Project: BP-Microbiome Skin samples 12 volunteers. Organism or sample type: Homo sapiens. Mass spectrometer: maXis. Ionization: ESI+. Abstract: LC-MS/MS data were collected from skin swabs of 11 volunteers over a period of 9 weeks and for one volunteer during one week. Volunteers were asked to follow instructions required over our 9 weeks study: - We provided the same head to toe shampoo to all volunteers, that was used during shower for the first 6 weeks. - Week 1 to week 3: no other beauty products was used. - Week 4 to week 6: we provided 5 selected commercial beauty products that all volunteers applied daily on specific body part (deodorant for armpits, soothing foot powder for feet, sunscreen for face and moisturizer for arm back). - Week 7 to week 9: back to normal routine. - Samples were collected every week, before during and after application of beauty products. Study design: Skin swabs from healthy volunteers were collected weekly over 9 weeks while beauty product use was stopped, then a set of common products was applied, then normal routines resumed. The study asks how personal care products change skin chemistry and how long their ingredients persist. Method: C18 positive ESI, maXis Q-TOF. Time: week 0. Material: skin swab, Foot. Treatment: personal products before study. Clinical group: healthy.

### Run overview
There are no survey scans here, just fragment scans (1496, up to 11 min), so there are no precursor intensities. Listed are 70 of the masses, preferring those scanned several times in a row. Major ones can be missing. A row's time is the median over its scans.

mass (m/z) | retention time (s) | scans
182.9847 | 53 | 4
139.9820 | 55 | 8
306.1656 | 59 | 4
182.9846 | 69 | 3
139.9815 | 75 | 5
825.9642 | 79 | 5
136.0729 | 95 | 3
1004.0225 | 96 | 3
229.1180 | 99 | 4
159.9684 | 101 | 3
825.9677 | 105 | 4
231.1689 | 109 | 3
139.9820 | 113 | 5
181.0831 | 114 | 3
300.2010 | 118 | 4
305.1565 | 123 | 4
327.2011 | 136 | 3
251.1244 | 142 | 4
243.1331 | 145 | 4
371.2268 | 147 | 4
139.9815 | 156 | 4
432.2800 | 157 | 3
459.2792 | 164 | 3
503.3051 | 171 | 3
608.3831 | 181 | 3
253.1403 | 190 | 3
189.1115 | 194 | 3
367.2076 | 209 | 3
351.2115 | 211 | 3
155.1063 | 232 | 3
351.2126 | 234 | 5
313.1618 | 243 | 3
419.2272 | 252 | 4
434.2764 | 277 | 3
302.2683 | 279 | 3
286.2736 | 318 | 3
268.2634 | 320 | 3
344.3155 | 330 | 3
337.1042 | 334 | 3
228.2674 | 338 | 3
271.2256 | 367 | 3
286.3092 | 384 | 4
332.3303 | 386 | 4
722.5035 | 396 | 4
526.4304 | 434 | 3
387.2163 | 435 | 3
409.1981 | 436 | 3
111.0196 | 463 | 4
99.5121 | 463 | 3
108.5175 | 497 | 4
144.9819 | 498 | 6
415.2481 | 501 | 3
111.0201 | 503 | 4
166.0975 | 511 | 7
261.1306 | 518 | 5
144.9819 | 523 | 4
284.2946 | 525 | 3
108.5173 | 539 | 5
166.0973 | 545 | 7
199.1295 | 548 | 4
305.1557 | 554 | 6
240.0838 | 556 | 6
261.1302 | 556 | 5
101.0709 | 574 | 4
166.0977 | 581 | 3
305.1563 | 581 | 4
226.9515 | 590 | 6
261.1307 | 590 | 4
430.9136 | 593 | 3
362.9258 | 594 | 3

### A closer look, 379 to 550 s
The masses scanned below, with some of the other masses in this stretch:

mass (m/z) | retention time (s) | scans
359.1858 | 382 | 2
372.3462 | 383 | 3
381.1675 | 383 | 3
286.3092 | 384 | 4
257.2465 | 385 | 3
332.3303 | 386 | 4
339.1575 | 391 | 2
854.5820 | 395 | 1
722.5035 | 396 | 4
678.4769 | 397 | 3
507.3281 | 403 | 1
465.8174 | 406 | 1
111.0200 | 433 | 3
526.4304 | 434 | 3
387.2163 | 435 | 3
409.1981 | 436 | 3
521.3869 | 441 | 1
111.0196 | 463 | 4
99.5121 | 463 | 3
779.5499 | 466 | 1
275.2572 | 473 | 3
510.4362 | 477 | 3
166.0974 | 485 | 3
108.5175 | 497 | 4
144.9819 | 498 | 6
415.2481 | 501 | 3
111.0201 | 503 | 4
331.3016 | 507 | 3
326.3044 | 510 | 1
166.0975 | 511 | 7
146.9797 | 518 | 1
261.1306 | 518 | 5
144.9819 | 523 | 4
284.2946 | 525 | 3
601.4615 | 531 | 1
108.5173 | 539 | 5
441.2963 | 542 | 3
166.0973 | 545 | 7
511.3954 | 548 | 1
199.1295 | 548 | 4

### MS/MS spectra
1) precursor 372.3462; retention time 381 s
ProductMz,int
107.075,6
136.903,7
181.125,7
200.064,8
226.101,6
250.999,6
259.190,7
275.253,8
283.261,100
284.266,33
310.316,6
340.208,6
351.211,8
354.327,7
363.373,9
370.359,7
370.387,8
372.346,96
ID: Tentative composition C22H46NO3+. This scan alone may not settle the call. (p = 0.71).
Peak formulas, by exact mass: 372.346 = C22H46NO3+ precursor; 283.261 = C18H35O2+ loss of C4H11NO

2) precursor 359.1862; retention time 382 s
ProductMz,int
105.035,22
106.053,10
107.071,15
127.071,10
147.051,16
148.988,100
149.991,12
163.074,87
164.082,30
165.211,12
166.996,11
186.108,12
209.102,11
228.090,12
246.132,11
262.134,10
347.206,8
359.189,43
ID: Tentative composition C21H27O5+. This scan alone may not settle the call.

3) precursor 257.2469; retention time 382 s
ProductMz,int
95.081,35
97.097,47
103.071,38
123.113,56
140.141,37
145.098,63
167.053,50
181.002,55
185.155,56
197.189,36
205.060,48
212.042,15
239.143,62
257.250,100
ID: Tentative composition C16H33O2+.

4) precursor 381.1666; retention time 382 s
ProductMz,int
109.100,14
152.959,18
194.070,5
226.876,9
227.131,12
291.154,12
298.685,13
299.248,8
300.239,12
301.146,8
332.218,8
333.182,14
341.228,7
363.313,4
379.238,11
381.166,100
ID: Tentative composition C21H26NaO5+. This ion alone may not settle the call.

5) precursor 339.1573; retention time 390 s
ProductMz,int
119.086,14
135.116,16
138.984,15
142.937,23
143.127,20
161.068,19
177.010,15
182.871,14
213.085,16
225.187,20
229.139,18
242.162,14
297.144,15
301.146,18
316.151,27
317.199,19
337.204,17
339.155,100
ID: Low-mass fragments fit 119.086 C9H11+. Formula: undetermined. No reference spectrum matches.

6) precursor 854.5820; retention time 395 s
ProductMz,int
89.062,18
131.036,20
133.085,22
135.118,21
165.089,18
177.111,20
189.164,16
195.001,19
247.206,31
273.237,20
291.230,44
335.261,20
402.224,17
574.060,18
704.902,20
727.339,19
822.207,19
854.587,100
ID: Tentative composition C43H84NO15+. The call may need more than this one scan.

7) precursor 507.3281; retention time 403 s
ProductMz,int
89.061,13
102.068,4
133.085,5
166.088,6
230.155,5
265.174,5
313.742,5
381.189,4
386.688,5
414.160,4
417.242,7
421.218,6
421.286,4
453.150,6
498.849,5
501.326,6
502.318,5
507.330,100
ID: Tentative composition C27H48NaO7+. This ion alone may not settle the call.

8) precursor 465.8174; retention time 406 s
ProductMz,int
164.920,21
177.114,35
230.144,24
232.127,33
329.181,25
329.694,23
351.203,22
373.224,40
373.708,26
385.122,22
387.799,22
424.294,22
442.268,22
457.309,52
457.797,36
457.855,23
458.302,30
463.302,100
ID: Formula: undetermined. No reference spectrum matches.

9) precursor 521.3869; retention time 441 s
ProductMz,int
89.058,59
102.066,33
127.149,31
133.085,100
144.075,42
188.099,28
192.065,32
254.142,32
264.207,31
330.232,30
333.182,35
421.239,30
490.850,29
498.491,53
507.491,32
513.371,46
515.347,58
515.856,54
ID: Low-mass fragments fit 127.149 C9H19+. Formula: undetermined. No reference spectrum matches.

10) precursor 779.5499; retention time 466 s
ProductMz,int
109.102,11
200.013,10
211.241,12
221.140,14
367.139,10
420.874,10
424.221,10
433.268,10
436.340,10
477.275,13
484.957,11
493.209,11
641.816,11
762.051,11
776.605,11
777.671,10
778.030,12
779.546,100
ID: Tentative composition C39H80NaO13+. This ion alone may not settle the call.

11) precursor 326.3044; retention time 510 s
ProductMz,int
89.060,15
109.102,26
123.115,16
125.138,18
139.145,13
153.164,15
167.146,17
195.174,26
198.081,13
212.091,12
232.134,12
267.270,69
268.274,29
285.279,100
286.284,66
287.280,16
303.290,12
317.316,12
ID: Tentative composition C20H40NO2+. (p = 0.81).
Peak formulas, by exact mass: 285.279 = C18H37O2+ loss of C2H3N; 267.270 = C18H35O+ loss of C2H5NO; 195.174 = C13H23O+ loss of C7H17NO; 153.164 = C11H21+ loss of C9H19NO2; 123.115 = C9H15+; 109.102 = C8H13+

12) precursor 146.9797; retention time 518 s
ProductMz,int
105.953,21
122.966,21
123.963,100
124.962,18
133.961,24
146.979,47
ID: Likely inorganic or metal-containing ion. (p = 0.80)

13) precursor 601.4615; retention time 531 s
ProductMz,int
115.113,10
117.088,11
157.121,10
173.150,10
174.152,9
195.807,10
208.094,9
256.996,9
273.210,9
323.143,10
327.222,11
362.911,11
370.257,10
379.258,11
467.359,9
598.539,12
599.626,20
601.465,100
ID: Tentative composition C32H66NaO8+. This ion alone may not settle the call.

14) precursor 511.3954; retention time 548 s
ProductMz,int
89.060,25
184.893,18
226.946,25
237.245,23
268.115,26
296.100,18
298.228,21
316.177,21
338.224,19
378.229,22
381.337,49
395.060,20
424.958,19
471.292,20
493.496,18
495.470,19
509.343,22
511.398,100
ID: Low-mass fragments fit 89.060 C4H9O2+. Formula: undetermined. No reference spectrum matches.

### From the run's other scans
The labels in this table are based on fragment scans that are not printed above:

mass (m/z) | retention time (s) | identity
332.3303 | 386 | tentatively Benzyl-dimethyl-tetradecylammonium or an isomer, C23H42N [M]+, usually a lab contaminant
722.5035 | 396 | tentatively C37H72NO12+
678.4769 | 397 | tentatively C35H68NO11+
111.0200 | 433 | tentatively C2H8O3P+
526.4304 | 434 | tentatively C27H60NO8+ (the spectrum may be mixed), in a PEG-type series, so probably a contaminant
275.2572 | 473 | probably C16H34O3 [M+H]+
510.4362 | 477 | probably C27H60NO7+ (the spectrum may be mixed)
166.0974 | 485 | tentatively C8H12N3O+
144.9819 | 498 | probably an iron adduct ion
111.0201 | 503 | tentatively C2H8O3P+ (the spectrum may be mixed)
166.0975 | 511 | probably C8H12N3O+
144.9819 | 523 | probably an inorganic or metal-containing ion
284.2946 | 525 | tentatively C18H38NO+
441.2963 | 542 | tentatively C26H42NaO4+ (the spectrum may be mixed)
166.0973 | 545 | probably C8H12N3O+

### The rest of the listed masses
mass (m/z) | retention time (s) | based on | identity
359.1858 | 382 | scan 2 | tentatively C21H27O5+
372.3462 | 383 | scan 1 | tentatively C22H46NO3+
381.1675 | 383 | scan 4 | tentatively C21H26NaO5+
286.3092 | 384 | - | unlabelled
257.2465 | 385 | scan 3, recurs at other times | tentatively C16H33O2+ (perhaps background, or a peak's tail)
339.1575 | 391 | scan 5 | unlabelled
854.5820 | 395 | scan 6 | tentatively C43H84NO15+
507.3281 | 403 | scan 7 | tentatively C27H48NaO7+
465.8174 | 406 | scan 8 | unlabelled
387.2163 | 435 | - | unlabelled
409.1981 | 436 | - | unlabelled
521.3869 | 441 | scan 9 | unlabelled
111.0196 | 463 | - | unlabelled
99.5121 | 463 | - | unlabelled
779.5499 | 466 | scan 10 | tentatively C39H80NaO13+
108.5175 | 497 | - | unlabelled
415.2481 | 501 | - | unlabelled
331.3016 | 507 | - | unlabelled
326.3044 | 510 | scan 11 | tentatively C20H40NO2+
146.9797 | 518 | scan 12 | probably an inorganic or metal-containing ion
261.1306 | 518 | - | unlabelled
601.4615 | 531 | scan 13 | tentatively C32H66NaO8+
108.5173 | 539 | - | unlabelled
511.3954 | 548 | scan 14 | unlabelled
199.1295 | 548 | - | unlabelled